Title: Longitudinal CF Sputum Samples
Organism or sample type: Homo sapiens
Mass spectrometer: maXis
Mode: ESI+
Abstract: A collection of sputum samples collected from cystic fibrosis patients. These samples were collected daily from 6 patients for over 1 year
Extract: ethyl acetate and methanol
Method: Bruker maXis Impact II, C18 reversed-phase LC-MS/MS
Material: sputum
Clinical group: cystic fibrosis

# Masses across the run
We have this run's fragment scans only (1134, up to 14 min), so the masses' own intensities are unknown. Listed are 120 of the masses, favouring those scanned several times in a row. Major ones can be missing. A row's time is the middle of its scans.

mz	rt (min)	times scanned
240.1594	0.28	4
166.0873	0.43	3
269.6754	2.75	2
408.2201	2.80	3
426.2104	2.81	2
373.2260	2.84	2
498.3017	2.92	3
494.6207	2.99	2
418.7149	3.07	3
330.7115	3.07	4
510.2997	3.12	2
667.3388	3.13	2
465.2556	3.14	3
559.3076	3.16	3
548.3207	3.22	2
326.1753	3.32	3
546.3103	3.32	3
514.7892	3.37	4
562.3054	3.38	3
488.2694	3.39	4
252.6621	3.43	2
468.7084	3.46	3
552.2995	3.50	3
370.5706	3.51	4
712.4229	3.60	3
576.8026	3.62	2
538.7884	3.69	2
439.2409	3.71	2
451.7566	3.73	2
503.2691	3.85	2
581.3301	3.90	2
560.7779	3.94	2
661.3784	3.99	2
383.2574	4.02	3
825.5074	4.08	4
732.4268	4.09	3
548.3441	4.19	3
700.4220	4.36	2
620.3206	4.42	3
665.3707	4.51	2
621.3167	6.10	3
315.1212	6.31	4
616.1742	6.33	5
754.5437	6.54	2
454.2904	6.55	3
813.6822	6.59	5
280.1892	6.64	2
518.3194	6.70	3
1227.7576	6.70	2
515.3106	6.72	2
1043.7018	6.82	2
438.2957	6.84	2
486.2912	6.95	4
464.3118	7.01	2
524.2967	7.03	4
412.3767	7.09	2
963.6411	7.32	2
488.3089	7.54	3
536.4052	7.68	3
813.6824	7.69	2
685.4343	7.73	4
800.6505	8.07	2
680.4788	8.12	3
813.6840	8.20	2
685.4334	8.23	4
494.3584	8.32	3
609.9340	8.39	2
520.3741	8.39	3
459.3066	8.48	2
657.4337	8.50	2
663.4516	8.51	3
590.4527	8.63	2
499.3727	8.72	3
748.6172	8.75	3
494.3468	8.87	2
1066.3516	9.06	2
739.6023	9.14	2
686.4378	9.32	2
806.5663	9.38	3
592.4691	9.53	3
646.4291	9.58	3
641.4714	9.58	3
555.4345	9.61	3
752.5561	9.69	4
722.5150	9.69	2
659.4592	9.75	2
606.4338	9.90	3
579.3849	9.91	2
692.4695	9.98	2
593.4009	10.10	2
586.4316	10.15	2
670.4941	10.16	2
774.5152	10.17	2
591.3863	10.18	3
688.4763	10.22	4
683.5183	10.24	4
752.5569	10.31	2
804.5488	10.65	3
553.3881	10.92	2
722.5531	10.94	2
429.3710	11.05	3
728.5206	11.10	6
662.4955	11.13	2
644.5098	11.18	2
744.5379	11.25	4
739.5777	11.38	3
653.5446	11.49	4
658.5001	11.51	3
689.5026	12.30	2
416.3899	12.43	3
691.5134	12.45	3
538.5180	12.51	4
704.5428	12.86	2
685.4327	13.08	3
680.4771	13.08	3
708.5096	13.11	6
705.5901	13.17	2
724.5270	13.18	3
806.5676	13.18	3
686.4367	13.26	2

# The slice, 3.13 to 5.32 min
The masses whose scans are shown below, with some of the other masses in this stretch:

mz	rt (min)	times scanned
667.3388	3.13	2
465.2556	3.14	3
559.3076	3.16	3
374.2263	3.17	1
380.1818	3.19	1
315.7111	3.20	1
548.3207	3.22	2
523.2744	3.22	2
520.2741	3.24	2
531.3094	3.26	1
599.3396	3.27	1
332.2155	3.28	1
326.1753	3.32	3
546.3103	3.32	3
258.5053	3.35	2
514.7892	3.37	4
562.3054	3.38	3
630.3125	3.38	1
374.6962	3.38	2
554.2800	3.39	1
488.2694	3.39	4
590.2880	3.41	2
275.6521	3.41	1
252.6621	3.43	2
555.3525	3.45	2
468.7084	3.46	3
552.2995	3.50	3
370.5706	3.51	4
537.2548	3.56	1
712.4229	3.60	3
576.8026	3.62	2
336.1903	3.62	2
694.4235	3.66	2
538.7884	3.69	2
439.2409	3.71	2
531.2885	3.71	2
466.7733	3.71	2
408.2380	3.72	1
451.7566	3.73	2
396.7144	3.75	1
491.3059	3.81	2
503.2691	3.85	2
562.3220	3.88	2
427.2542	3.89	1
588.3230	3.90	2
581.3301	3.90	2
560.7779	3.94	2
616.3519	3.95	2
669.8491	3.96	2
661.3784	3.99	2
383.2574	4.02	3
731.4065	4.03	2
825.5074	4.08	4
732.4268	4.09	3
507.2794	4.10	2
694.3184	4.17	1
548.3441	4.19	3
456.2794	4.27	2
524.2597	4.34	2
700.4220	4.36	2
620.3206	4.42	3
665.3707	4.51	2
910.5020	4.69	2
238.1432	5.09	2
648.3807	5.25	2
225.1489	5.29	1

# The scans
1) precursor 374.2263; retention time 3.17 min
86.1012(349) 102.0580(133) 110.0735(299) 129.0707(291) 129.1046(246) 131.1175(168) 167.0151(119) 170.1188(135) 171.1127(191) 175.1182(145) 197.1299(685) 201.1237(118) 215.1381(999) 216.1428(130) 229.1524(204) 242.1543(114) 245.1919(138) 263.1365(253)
Best ion formula, uncertain: C17H32N3O6+. This scan alone may not settle the call. (p = 0.78).
Possible structures for C17H31N3O6 [M+H]+ (probability):
Glu-Ile-Leu, CCC(C)C(NC(=O)C(N)CCC(=O)O)C(=O)NC(CC(C)C)C(=O)O (9%)
Glu-Leu-Ile, CCC(C)C(NC(=O)C(CC(C)C)NC(=O)C(N)CCC(=O)O)C(=O)O (5%)
Glu-Leu-Leu, CC(C)CC(NC(=O)C(CC(C)C)NC(=O)C(N)CCC(=O)O)C(=O)O (5%)
other (81%)
Peaks:
129.0707 C10H9+
131.1175 C6H15N2O+
171.1127 C8H15N2O2+
201.1237 C9H17N2O3+
215.1381 C10H19N2O3+
229.1524 C11H21N2O3+
242.1543 C16H20NO+
263.1365 C14H19N2O3+

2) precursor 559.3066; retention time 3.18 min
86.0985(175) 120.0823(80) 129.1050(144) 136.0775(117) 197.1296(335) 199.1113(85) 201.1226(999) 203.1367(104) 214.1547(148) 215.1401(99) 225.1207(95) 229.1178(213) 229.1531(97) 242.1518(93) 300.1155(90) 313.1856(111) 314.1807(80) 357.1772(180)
Best ion formula, uncertain: C24H43N6O9+. (p = 0.65).
Peaks:
199.1113 C14H15O+
201.1226 C9H17N2O3+
214.1547 C10H20N3O2+
215.1401 C10H19N2O3+
229.1531 C11H21N2O3+
357.1772 C15H25N4O6+

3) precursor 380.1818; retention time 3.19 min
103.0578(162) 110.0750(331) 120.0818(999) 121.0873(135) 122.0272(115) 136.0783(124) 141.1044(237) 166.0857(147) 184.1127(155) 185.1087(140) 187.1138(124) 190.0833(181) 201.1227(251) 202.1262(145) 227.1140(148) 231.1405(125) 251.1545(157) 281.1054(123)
Best ion formula, uncertain: C18H26N3O6+. This scan alone may not settle the call.

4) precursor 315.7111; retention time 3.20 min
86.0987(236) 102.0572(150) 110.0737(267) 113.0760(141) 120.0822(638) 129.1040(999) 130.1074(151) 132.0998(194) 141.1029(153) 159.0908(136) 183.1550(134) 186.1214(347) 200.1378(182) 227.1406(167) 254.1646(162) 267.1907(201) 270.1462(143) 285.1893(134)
No formula scored well. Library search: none.

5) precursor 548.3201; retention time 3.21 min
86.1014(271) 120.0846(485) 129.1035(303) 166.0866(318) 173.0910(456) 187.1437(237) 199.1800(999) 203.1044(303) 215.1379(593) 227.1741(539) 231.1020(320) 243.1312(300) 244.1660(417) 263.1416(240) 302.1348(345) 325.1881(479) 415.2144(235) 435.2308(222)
No formula scored well. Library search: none.

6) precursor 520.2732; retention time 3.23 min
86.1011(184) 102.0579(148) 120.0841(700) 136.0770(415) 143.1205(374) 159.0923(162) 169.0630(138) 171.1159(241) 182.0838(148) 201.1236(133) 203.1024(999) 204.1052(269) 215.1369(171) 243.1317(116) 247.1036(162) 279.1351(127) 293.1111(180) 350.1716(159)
Best ion formula, uncertain: C25H38N5O7+. This scan alone may not settle the call. (p = 0.72).
Peaks:
159.0923 C10H11N2+
171.1159 C13H15+
201.1236 C9H17N2O3+
203.1024 C8H15N2O4+
247.1036 C8H15N4O5+

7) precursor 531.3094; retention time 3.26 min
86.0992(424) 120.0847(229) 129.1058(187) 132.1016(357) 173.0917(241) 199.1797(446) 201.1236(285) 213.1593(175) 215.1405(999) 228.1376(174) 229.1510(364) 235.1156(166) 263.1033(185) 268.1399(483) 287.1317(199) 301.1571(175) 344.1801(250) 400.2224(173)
Best ion formula, uncertain: C23H43N6O8+. This spectrum alone may not be enough to confirm it. (p = 0.52).
Peaks:
132.1016 C6H14NO2+
173.0917 C7H13N2O3+
199.1797 C11H23N2O+
201.1236 C9H17N2O3+
213.1593 C11H21N2O2+
228.1376 C15H18NO+
344.1801 C15H26N3O6+
400.2224 C22H30N3O4+

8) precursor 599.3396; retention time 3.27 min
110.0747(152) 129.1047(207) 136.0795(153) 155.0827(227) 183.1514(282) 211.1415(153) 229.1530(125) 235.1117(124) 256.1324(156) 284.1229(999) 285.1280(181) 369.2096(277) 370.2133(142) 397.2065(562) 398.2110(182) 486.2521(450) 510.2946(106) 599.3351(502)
Ion C27H47N6O9+, likely [M+H]+ of C27H46N6O9; structure open. (p = 0.77).
Peaks:
229.1530 C11H21N2O3+
235.1117 C17H15O+
256.1324 C16H18NO2+
284.1229 C12H18N3O5+
397.2065 C18H29N4O6+
486.2521 C21H36N5O8+
599.3351 C27H47N6O9+ (precursor)

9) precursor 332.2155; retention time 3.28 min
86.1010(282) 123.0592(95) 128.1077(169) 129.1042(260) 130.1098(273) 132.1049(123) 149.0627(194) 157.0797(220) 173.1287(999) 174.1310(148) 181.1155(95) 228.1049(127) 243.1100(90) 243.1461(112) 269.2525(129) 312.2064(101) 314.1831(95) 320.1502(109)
Best ion formula, uncertain: C15H30N3O5+. This scan alone may not settle the call. Some main peaks are unassigned, so the spectrum may be mixed.

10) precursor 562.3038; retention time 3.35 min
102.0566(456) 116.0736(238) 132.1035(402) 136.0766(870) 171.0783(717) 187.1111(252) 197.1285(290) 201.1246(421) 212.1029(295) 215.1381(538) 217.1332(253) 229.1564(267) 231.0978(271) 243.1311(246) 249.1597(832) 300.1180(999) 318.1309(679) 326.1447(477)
Best ion formula, uncertain: C24H44N5O10+. This scan alone may not settle the call. (p = 0.71).
Peaks:
187.1111 C13H15O+
197.1285 C10H17N2O2+
212.1029 C9H14N3O3+
215.1381 C10H19N2O3+
217.1332 C13H17N2O+
231.0978 C9H15N2O5+
243.1311 C6H19N4O6+
249.1597 C14H21N2O2+
300.1180 C12H18N3O6+

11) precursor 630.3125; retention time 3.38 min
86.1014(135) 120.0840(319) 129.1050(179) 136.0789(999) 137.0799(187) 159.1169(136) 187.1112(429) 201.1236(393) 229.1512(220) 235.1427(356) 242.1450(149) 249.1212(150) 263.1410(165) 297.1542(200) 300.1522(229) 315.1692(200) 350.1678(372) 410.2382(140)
Best ion formula, uncertain: C31H44N5O9+. This scan alone may not settle the call. (p = 0.77).
Peaks:
159.1169 C12H15+
187.1112 C13H15O+
201.1236 C9H17N2O3+
235.1427 C13H19N2O2+
242.1450 C6H20N5O5+
315.1692 C18H23N2O3+

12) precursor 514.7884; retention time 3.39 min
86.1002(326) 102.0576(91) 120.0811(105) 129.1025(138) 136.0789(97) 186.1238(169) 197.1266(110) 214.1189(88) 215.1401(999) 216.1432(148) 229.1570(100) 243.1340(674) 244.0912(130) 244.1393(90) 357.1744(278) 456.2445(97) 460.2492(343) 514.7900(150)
Low-mass fragments fit 129.1025 C6H13N2O+, 120.0811 C8H10N+. No formula scored well. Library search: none.

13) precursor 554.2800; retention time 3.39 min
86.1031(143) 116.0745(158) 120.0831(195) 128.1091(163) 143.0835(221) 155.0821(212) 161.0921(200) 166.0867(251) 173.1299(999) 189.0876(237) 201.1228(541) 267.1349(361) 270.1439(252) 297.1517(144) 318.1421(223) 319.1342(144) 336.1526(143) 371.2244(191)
Ion C25H40N5O9+, likely [M+H]+ of C25H39N5O9; structure open. (p = 0.75).
Peaks:
155.0821 C7H11N2O2+
161.0921 C6H13N2O3+
166.0867 C9H12NO2+
189.0876 C7H13N2O4+
201.1228 C9H17N2O3+
267.1349 C13H19N2O4+
270.1439 C12H20N3O4+

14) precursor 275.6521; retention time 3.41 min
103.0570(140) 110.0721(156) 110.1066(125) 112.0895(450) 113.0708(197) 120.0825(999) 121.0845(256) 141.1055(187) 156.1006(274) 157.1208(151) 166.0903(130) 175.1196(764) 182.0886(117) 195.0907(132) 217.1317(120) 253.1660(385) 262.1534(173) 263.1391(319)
No formula scored well. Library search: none.

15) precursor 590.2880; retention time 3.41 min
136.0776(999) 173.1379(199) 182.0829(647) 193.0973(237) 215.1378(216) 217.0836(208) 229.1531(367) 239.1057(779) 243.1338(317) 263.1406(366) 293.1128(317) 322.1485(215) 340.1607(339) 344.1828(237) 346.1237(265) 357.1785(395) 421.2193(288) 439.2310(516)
Low-mass fragments fit 173.1379 C7H17N4O+. No formula scored well. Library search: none.

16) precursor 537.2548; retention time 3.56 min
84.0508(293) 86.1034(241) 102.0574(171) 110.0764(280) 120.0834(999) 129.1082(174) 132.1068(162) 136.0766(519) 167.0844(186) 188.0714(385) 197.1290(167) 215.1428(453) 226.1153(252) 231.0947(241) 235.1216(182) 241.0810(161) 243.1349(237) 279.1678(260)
Low-mass fragments fit 136.0766 C8H10NO+. No formula scored well. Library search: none.

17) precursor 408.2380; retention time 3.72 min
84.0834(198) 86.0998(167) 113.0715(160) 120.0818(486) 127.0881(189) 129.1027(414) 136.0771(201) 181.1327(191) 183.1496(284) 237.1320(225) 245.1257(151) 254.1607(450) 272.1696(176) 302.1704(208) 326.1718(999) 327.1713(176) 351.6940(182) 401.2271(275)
Low-mass fragments fit 129.1027 C6H13N2O+, 113.0715 C5H9N2O+. No formula scored well. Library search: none.

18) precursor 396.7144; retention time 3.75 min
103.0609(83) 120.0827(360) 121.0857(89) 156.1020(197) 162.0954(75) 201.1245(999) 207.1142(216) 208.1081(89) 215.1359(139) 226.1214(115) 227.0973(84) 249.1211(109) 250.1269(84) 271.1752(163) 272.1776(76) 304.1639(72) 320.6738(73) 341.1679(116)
No formula scored well. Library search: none.

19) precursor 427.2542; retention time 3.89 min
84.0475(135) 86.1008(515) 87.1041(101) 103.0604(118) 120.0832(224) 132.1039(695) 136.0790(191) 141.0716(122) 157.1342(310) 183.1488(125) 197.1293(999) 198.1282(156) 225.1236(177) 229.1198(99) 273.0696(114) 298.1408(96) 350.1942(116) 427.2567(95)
Best ion formula, uncertain: C20H35N4O6+.

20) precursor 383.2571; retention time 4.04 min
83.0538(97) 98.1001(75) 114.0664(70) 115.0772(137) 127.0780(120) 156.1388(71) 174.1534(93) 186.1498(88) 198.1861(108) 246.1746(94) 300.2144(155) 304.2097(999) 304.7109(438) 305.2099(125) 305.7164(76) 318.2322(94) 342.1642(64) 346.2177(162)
Mass differences fit C6H6 to 305.2099. Low-mass fragments fit 156.1388 C9H18NO+. No formula scored well. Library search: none.

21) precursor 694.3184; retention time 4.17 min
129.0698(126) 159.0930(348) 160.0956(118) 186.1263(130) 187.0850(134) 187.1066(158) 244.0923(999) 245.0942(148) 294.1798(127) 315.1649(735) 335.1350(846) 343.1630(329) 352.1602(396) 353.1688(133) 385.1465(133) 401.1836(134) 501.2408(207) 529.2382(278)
Ion C34H44N7O9+, likely [M+H]+ of C34H43N7O9; structure open. This scan alone may not settle the call. (p = 0.78).
Peaks:
129.0698 C10H9+
186.1263 C13H16N+
187.1066 C8H15N2O3+
294.1798 C15H24N3O3+

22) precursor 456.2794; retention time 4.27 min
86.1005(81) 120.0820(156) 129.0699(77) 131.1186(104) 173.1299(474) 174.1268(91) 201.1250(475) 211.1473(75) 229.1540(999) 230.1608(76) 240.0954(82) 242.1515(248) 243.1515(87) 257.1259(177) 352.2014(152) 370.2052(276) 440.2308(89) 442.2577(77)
Low-mass fragments fit 131.1186 C6H15N2O+, 129.0699 C10H9+. No formula scored well. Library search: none.

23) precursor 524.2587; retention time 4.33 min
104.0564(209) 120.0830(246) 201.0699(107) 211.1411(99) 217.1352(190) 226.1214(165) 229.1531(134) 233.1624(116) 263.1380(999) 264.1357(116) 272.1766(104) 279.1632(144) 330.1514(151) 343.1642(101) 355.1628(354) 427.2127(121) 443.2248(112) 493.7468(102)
Best ion formula, uncertain: C30H38NO7+. This scan alone may not settle the call.

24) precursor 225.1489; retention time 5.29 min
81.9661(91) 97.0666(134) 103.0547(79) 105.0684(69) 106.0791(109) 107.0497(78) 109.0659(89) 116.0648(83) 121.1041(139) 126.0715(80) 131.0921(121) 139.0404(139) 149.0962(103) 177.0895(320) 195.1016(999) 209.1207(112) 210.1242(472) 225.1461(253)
Best ion formula, uncertain: C13H21O3+. (p = 0.68).
Peaks:
103.0547 C8H7+
105.0684 C8H9+
107.0497 C7H7O+
149.0962 C10H13O+ (loss of C3H8O2)
177.0895 C11H13O2+
195.1016 C11H15O3+ (loss of C2H6)
225.1461 C13H21O3+ (precursor)

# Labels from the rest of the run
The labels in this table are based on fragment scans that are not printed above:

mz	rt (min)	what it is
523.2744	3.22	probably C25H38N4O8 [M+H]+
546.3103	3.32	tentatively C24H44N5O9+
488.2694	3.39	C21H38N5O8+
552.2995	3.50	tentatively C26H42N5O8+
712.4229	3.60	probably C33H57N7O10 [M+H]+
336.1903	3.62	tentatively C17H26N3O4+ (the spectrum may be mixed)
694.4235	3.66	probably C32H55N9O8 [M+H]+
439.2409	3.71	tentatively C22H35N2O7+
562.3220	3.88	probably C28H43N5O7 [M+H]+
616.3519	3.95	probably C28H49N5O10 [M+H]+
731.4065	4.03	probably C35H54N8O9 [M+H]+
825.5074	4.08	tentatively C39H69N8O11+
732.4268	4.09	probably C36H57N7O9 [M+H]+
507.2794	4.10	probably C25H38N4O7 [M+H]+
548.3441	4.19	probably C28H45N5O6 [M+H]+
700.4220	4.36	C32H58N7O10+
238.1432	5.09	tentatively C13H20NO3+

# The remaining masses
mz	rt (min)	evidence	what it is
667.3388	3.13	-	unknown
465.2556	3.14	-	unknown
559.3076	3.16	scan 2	tentatively C24H43N6O9+
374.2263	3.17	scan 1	tentatively C17H32N3O6+
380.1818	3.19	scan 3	tentatively C18H26N3O6+
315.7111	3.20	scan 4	unknown
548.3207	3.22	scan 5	unknown
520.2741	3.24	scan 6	tentatively C25H38N5O7+
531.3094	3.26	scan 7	tentatively C23H43N6O8+
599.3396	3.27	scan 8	probably C27H46N6O9 [M+H]+
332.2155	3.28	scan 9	tentatively C15H30N3O5+ (the spectrum may be mixed)
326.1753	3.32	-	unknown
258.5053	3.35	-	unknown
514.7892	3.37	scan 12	unknown
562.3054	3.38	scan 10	tentatively C24H44N5O10+
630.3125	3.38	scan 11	tentatively C31H44N5O9+
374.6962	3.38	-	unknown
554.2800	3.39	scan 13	probably C25H39N5O9 [M+H]+
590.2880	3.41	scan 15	unknown
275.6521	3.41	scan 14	unknown
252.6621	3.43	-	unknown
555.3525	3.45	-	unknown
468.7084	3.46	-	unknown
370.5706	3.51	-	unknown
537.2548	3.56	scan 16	unknown
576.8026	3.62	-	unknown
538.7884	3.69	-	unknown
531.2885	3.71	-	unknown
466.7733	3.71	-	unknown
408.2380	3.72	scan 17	unknown
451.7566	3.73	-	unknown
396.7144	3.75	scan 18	unknown
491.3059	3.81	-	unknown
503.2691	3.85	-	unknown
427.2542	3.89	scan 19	tentatively C20H35N4O6+
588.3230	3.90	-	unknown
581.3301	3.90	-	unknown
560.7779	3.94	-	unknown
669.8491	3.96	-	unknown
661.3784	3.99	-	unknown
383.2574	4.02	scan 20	unknown
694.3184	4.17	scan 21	probably C34H43N7O9 [M+H]+
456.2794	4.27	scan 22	unknown
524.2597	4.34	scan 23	tentatively C30H38NO7+
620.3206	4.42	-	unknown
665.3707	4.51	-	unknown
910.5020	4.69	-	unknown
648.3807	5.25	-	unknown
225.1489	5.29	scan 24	tentatively C13H21O3+